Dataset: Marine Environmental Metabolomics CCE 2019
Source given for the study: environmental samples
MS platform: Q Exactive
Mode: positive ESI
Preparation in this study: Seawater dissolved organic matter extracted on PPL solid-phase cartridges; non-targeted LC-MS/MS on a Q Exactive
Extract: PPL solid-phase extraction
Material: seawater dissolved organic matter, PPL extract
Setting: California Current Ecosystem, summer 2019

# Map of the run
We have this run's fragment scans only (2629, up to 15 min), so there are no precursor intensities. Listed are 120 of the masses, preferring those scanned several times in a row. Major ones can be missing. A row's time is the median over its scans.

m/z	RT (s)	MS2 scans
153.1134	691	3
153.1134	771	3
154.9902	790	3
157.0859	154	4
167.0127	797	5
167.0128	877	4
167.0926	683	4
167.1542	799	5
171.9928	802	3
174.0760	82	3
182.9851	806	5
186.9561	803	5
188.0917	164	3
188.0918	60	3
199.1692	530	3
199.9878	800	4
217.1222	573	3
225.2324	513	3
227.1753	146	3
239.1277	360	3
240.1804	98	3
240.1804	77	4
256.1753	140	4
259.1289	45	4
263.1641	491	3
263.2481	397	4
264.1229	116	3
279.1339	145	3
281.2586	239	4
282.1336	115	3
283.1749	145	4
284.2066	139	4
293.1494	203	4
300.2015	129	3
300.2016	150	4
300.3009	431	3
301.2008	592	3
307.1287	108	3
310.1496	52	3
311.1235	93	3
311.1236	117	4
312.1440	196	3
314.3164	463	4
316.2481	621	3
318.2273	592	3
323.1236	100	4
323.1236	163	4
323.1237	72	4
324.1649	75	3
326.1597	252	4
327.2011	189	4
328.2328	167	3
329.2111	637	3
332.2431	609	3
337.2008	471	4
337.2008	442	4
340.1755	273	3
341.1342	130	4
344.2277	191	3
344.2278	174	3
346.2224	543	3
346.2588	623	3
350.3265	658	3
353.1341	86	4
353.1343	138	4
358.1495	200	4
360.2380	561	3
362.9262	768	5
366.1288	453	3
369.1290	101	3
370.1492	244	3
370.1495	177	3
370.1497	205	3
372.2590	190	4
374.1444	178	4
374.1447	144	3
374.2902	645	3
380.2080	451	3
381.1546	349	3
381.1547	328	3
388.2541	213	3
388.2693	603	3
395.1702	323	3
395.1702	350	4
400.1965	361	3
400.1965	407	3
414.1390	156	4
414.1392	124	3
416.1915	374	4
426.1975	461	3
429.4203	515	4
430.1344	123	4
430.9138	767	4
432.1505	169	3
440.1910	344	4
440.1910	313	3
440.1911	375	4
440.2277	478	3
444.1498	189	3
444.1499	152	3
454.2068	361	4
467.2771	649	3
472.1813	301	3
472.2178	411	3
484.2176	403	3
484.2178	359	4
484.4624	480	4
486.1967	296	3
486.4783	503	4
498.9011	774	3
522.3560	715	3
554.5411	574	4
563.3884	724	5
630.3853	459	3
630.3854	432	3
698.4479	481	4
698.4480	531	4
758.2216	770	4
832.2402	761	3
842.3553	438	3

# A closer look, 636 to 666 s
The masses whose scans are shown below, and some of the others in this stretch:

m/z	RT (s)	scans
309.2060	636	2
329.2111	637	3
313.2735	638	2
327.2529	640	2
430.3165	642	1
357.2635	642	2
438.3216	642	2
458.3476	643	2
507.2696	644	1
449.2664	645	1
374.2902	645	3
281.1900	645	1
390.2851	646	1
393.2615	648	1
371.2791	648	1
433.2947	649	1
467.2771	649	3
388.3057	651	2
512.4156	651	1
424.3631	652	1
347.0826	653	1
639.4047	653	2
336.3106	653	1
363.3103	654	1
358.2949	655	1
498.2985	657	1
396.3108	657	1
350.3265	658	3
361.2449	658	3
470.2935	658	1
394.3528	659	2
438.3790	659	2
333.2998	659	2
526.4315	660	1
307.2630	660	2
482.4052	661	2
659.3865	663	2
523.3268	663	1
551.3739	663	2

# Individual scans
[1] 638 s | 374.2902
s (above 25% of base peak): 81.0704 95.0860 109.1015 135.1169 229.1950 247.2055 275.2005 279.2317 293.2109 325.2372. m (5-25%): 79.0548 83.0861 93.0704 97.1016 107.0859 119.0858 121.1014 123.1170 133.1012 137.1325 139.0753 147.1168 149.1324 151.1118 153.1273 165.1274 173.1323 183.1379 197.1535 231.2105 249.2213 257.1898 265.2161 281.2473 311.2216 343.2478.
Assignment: C20H40NO5+; most likely C20H36O5 as [M+NH4]+. No structure assigned. (p = 0.99).
Fragment ions:
m/z 79.0548 C6H7+
m/z 81.0704 C6H9+
m/z 83.0861 C6H11+
m/z 93.0704 C7H9+
m/z 95.0860 C7H11+
m/z 97.1016 C7H13+
m/z 107.0859 C8H11+
m/z 109.1015 C8H13+
m/z 119.0858 C9H11+
m/z 123.1170 C9H15+
m/z 135.1169 C10H15+
m/z 137.1325 C10H17+
m/z 139.0753 C8H11O2+
m/z 147.1168 C11H15+
m/z 149.1324 C11H17+
m/z 151.1118 C10H15O+
m/z 153.1273 C10H17O+
m/z 165.1274 C11H17O+
m/z 173.1323 C13H17+
m/z 183.1379 C11H19O2+ (loss of C9H21NO3)
m/z 197.1535 C12H21O2+ (loss of C8H19NO3)
m/z 229.1950 C17H25+
m/z 231.2105 C17H27+
m/z 247.2055 C17H27O+
m/z 249.2213 C17H29O+
m/z 257.1898 C18H25O+
m/z 265.2161 C17H29O2+
m/z 275.2005 C18H27O2+

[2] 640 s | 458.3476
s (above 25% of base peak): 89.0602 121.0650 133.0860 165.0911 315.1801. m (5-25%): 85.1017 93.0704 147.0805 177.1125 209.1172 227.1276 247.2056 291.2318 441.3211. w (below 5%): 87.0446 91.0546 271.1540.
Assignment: Composition C25H48NO6+; not identified further. (p = 1.00). Likely class: Benzene and substituted derivatives.
Fragment ions:
m/z 85.1017 C6H13+
m/z 87.0446 C4H7O2+
m/z 91.0546 C7H7+
m/z 93.0704 C7H9+
m/z 121.0650 C8H9O+
m/z 147.0805 C10H11O+
m/z 165.0911 C10H13O2+
m/z 209.1172 C12H17O3+
m/z 227.1276 C12H19O4+
m/z 247.2056 C17H27O+
m/z 271.1540 C14H23O5+ (loss of C11H25NO)
m/z 441.3211 C25H45O6+ (loss of NH3)

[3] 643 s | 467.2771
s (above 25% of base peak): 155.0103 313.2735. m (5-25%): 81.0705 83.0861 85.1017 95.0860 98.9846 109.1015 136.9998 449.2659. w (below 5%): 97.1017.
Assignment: Ion formula probably C22H44O8P+.

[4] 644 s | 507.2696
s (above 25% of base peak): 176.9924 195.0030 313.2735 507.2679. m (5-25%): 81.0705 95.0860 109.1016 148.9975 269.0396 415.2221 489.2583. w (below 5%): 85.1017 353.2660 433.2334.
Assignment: Low-mass fragments fit 109.1016 C8H13+, 95.0860 C7H11+, 85.1017 C6H13+, 81.0705 C6H9+.

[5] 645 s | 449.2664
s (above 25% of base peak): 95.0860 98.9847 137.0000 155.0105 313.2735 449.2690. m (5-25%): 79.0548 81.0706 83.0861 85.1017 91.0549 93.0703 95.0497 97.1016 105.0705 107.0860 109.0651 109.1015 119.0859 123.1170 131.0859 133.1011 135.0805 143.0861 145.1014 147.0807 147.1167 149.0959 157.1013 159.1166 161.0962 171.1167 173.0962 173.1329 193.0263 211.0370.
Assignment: Ion formula probably C22H42O7P+. Another ion of the same compound would help confirm this. (p = 0.77).
Fragment ions:
m/z 79.0548 C6H7+
m/z 81.0706 C6H9+
m/z 83.0861 C6H11+
m/z 85.1017 C6H13+
m/z 91.0549 C7H7+
m/z 93.0703 C7H9+
m/z 95.0497 C6H7O+
m/z 95.0860 C7H11+
m/z 97.1016 C7H13+
m/z 98.9847 H4O4P+
m/z 105.0705 C8H9+
m/z 107.0860 C8H11+
m/z 109.0651 C7H9O+
m/z 109.1015 C8H13+
m/z 119.0859 C9H11+
m/z 123.1170 C9H15+
m/z 131.0859 C10H11+
m/z 135.0805 C9H11O+
m/z 137.0000 C3H6O4P+
m/z 143.0861 C11H11+
m/z 145.1014 C11H13+
m/z 147.0807 C10H11O+
m/z 147.1167 C11H15+
m/z 149.0959 C10H13O+
m/z 155.0105 C3H8O5P+
m/z 157.1013 C12H13+
m/z 159.1166 C12H15+
m/z 161.0962 C11H13O+
m/z 171.1167 C13H15+
m/z 173.0962 C12H13O+
m/z 173.1329 C13H17+
m/z 193.0263 C6H10O5P+
m/z 211.0370 C6H12O6P+
m/z 449.2690 C22H42O7P+ precursor

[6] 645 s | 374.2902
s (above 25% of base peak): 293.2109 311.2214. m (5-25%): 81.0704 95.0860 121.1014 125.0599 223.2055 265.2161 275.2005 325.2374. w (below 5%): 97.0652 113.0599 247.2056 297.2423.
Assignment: C20H40NO5+; most likely C20H36O5 as [M+NH4]+. No structure assigned.

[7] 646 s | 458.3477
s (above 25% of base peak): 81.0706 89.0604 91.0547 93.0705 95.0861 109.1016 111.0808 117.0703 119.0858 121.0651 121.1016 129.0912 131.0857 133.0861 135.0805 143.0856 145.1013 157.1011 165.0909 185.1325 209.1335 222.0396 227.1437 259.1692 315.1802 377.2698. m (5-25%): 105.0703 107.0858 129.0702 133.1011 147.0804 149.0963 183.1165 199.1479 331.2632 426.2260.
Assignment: C25H48NO6+; most likely C25H44O6 as [M+NH4]+. No structure assigned. This scan alone may not settle the call. (p = 0.92).
Fragment ions:
m/z 81.0706 C6H9+
m/z 91.0547 C7H7+
m/z 93.0705 C7H9+
m/z 95.0861 C7H11+
m/z 105.0703 C8H9+
m/z 107.0858 C8H11+
m/z 109.1016 C8H13+
m/z 111.0808 C7H11O+
m/z 117.0703 C9H9+
m/z 119.0858 C9H11+
m/z 121.0651 C8H9O+
m/z 129.0702 C10H9+
m/z 129.0912 C7H13O2+
m/z 131.0857 C10H11+
m/z 135.0805 C9H11O+
m/z 143.0856 C11H11+
m/z 145.1013 C11H13+
m/z 147.0804 C10H11O+
m/z 149.0963 C10H13O+
m/z 157.1011 C12H13+
m/z 165.0909 C10H13O2+
m/z 183.1165 C14H15+
m/z 185.1325 C14H17+
m/z 199.1479 C15H19+
m/z 209.1335 C16H17+
m/z 227.1437 C16H19O+
m/z 315.1802 C16H27O6+ (loss of C9H21N)
m/z 377.2698 C23H37O4+
Ranked candidates for C25H44O6 [M+NH4]+:
CCCCCCC(C)(C)c1ccc(OCCOCCOCCOCCOCCO)cc1 (0.13)
CCCCCCCCCc1ccc(OCCOCCOCCOCCOCCO)cc1 (0.11)
not listed (0.76)

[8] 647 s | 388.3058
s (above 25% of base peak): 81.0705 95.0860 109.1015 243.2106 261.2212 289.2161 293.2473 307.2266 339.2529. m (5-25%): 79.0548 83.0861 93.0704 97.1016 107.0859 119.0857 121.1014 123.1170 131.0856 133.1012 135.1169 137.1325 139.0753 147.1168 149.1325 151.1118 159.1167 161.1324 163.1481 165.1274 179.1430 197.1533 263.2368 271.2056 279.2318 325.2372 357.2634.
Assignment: C21H42NO5+; most likely C21H38O5 as [M+NH4]+. No structure assigned. (p = 0.99).
Fragment ions:
m/z 79.0548 C6H7+
m/z 81.0705 C6H9+
m/z 83.0861 C6H11+
m/z 93.0704 C7H9+
m/z 95.0860 C7H11+
m/z 97.1016 C7H13+
m/z 107.0859 C8H11+
m/z 109.1015 C8H13+
m/z 119.0857 C9H11+
m/z 123.1170 C9H15+
m/z 131.0856 C10H11+
m/z 135.1169 C10H15+
m/z 137.1325 C10H17+
m/z 139.0753 C8H11O2+
m/z 147.1168 C11H15+
m/z 149.1325 C11H17+
m/z 151.1118 C10H15O+
m/z 159.1167 C12H15+
m/z 161.1324 C12H17+
m/z 163.1481 C12H19+
m/z 165.1274 C11H17O+
m/z 179.1430 C12H19O+
m/z 197.1533 C12H21O2+ (loss of C9H21NO3)
m/z 243.2106 C18H27+
m/z 261.2212 C18H29O+
m/z 263.2368 C18H31O+
m/z 271.2056 C19H27O+
m/z 279.2318 C18H31O2+

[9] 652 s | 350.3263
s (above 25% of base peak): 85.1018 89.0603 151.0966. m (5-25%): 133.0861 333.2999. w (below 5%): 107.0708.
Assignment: Tentatively 2-[2-(2-tridecoxyethoxy)ethoxy]ethanol, CCCCCCCCCCCCCOCCOCCOCCO or a related isomer (C19H40O4, [M+NH4]+). (p = 0.57). Likely class: Organooxygen compounds.
Fragment ions:
m/z 85.1018 C6H13+
m/z 107.0708 C4H11O3+
m/z 151.0966 C6H15O4+ (loss of C13H29N)

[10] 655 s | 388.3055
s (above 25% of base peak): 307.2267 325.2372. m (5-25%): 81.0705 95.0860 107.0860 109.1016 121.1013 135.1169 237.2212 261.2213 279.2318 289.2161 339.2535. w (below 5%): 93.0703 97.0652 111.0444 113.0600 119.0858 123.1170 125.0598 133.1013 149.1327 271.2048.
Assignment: C21H42NO5+; most likely C21H38O5 as [M+NH4]+. No structure assigned. (p = 0.98).
Fragment ions:
m/z 81.0705 C6H9+
m/z 93.0703 C7H9+
m/z 95.0860 C7H11+
m/z 97.0652 C6H9O+
m/z 107.0860 C8H11+
m/z 109.1016 C8H13+
m/z 111.0444 C6H7O2+
m/z 113.0600 C6H9O2+
m/z 119.0858 C9H11+
m/z 123.1170 C9H15+
m/z 125.0598 C7H9O2+
m/z 135.1169 C10H15+
m/z 149.1327 C11H17+
m/z 237.2212 C16H29O+ (loss of C5H13NO4)
m/z 261.2213 C18H29O+
m/z 279.2318 C18H31O2+
m/z 289.2161 C19H29O2+
m/z 307.2267 C19H31O3+
m/z 339.2535 C20H35O4+

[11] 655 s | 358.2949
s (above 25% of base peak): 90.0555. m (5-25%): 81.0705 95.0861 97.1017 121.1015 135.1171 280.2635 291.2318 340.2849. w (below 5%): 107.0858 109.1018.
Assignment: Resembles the [M+H]+ spectrum of 2-(3-hydroxyheptadecanamido)acetic acid (CCCCCCCCCCCCCCC(O)CC(=O)NCC(=O)O, m/z 344.2795); the precursor differs by +CH2. That gives C20H39NO4 ([M+H]+). Treat the relationship as a lead only.
Fragment ions:
m/z 81.0705 C6H9+
m/z 90.0555 C3H8NO2+
m/z 95.0861 C7H11+
m/z 97.1017 C7H13+
m/z 107.0858 C8H11+
m/z 109.1018 C8H13+
m/z 135.1171 C10H15+
m/z 280.2635 C18H34NO+ (loss of C2H6O3)
m/z 340.2849 C20H38NO3+ (loss of H2O)

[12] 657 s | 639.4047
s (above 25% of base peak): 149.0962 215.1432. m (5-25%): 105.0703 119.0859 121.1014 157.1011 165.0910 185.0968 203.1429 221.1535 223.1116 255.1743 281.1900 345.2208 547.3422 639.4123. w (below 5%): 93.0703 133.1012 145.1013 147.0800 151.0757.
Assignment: Ion formula probably C42H55O5+. (p = 0.58).
Fragment ions:
m/z 93.0703 C7H9+
m/z 105.0703 C8H9+
m/z 119.0859 C9H11+
m/z 145.1013 C11H13+
m/z 147.0800 C10H11O+
m/z 149.0962 C10H13O+
m/z 151.0757 C9H11O2+
m/z 157.1011 C12H13+
m/z 165.0910 C10H13O2+
m/z 185.0968 C13H13O+
m/z 203.1429 C14H19O+
m/z 215.1432 C15H19O+
m/z 221.1535 C14H21O2+
m/z 223.1116 C16H15O+
m/z 255.1743 C18H23O+
m/z 281.1900 C20H25O+
m/z 547.3422 C35H47O5+ (loss of C7H8)
m/z 639.4123 C42H55O5+ precursor

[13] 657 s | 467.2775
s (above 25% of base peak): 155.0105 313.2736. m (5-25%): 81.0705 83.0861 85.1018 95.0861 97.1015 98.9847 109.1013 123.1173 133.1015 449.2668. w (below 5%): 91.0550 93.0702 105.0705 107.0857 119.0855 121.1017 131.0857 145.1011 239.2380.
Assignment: Ion formula probably C22H44O8P+. (p = 0.81).
Fragment ions:
m/z 81.0705 C6H9+
m/z 83.0861 C6H11+
m/z 85.1018 C6H13+
m/z 91.0550 C7H7+
m/z 93.0702 C7H9+
m/z 95.0861 C7H11+
m/z 97.1015 C7H13+
m/z 98.9847 H4O4P+
m/z 105.0705 C8H9+
m/z 107.0857 C8H11+
m/z 109.1013 C8H13+
m/z 119.0855 C9H11+
m/z 123.1173 C9H15+
m/z 131.0857 C10H11+
m/z 145.1011 C11H13+
m/z 155.0105 C3H8O5P+
m/z 239.2380 C16H31O+
m/z 449.2668 C22H42O7P+ (loss of H2O)

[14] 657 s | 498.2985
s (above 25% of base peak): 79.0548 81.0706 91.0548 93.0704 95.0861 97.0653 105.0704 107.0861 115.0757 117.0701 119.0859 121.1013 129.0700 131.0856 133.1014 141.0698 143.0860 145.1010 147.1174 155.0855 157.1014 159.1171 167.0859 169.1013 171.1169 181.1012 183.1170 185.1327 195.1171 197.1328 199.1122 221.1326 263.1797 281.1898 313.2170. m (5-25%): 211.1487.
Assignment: Low-mass fragments fit 171.1169 C13H15+, 169.1013 C13H13+, 159.1171 C12H15+, 157.1014 C12H13+, 147.1174 C11H15+, 143.0860 C11H11+, 131.0856 C10H11+, 129.0700 C10H9+, 119.0859 C9H11+, 117.0701 C9H9+, 115.0757 C6H11O2+, 107.0861 C8H11+, 105.0704 C8H9+, 97.0653 C6H9O+, 95.0861 C7H11+, 93.0704 C7H9+, 91.0548 C7H7+, 81.0706 C6H9+, 79.0548 C6H7+.

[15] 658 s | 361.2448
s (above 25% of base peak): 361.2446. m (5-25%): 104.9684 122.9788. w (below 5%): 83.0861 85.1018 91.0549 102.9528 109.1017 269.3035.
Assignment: Low-mass fragments fit 109.1017 C8H13+, 91.0549 C7H7+, 85.1018 C6H13+, 83.0861 C6H11+.

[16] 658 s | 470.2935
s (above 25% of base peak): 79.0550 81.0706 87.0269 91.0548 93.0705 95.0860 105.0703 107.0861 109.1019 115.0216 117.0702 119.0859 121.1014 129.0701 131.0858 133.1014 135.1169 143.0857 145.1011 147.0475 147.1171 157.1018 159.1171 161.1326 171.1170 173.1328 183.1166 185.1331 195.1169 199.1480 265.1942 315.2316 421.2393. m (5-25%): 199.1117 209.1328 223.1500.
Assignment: C25H44NO5S+; most likely C25H40O5S as [M+NH4]+. No structure assigned. (p = 0.80).
Fragment ions:
m/z 79.0550 C6H7+
m/z 81.0706 C6H9+
m/z 87.0269 C4H7S+
m/z 91.0548 C7H7+
m/z 93.0705 C7H9+
m/z 95.0860 C7H11+
m/z 105.0703 C8H9+
m/z 107.0861 C8H11+
m/z 109.1019 C8H13+
m/z 115.0216 C5H7OS+
m/z 117.0702 C9H9+
m/z 119.0859 C9H11+
m/z 129.0701 C10H9+
m/z 131.0858 C10H11+
m/z 135.1169 C10H15+
m/z 143.0857 C11H11+
m/z 145.1011 C11H13+
m/z 147.0475 C6H11O2S+
m/z 147.1171 C11H15+
m/z 157.1018 C12H13+
m/z 159.1171 C12H15+
m/z 161.1326 C12H17+
m/z 171.1170 C13H15+
m/z 173.1328 C13H17+
m/z 183.1166 C14H15+
m/z 185.1331 C14H17+
m/z 195.1169 C15H15+
m/z 199.1117 C14H15O+
m/z 199.1480 C15H19+
m/z 209.1328 C16H17+

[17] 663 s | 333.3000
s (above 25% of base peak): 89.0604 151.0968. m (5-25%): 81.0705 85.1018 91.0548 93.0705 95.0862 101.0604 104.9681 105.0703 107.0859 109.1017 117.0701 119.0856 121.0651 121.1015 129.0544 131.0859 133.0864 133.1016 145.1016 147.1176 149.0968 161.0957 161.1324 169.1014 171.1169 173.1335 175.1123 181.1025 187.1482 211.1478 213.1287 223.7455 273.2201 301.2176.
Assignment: Elutes with scan 9, and together they fit one molecule, C19H40O4, as [M+NH4]+ there and [M+H]+ here. So this ion is probably C19H41O4+.
Fragment ions:
m/z 81.0705 C6H9+
m/z 85.1018 C6H13+
m/z 91.0548 C7H7+
m/z 93.0705 C7H9+
m/z 95.0862 C7H11+
m/z 101.0604 C5H9O2+
m/z 105.0703 C8H9+
m/z 107.0859 C8H11+
m/z 109.1017 C8H13+
m/z 119.0856 C9H11+
m/z 147.1176 C11H15+
m/z 151.0968 C6H15O4+ (loss of C13H26)
m/z 161.1324 C12H17+
Ranked candidates for C19H40O4 [M+H]+:
2-[2-(2-tridecoxyethoxy)ethoxy]ethanol, CCCCCCCCCCCCCOCCOCCOCCO (0.51)
not listed (0.49)

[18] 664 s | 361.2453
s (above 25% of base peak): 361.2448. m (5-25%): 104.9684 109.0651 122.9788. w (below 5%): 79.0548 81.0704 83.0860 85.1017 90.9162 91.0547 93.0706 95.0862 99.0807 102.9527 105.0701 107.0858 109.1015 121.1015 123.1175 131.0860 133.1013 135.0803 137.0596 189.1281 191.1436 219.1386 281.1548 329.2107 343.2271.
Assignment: Low-mass fragments fit 131.0860 C10H11+, 109.1015 C8H13+, 109.0651 C7H9O+, 107.0858 C8H11+, 105.0701 C8H9+, 99.0807 C6H11O+, 91.0547 C7H7+, 85.1017 C6H13+, 81.0704 C6H9+, 79.0548 C6H7+.

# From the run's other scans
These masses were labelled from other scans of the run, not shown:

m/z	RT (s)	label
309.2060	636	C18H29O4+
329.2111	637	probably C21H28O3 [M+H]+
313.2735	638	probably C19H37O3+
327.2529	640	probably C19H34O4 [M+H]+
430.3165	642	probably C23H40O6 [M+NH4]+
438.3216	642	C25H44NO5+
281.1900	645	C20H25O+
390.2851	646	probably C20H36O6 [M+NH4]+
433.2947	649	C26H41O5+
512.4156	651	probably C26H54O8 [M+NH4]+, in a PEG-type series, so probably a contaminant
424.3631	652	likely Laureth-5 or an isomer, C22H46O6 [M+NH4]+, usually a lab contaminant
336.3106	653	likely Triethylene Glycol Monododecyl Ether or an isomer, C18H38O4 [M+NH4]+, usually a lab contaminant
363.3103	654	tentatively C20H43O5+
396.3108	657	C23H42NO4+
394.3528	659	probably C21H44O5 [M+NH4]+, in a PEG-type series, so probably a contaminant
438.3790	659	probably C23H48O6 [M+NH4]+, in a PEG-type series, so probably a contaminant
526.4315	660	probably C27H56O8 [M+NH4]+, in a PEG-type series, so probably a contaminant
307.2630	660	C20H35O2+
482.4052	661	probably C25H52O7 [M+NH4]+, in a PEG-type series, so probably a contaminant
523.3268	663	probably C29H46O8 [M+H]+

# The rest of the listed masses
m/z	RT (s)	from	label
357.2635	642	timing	probably [M+H]+ of the molecule that gives 374.2902 (C20H36O5)
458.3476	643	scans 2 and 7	probably C25H44O6 [M+NH4]+
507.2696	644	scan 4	not assigned
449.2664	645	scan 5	tentatively C22H42O7P+
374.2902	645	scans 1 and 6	probably C20H36O5 [M+NH4]+
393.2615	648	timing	probably [M+Na]+ of the molecule that gives 388.3057 (C21H38O5)
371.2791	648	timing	probably [M+H]+ of the molecule that gives 388.3057 (C21H38O5)
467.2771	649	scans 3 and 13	tentatively C22H44O8P+
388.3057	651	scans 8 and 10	probably C21H38O5 [M+NH4]+
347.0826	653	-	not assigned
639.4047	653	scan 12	tentatively C42H55O5+
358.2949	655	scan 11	probably C20H39NO4 [M+H]+
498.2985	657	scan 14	not assigned
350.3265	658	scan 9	tentatively 2-[2-(2-tridecoxyethoxy)ethoxy]ethanol or an isomer, C19H40O4 [M+NH4]+, usually a lab contaminant
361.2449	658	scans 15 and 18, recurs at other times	not assigned (perhaps background, or a peak's tail)
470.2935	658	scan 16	probably C25H40O5S [M+NH4]+
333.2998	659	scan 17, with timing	probably [M+H]+ of the molecule that gives 350.3265 (tentatively 2-[2-(2-tridecoxyethoxy)ethoxy]ethanol or an isomer), usually a lab contaminant
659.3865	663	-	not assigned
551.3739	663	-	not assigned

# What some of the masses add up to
- At 645 s, 2 masses probably come from one molecule, C20H36O5: 374.2902 [M+NH4]+ and 357.2635 [M+H]+.
- At 651 s, 3 masses probably come from one molecule, C21H38O5: 388.3057 [M+NH4]+, 371.2791 [M+H]+ and 393.2615 [M+Na]+.
- At 658 s, 2 masses probably come from one molecule, tentatively 2-[2-(2-tridecoxyethoxy)ethoxy]ethanol or an isomer (C19H40O4), usually a lab contaminant: 350.3265 [M+NH4]+ and 333.2998 [M+H]+.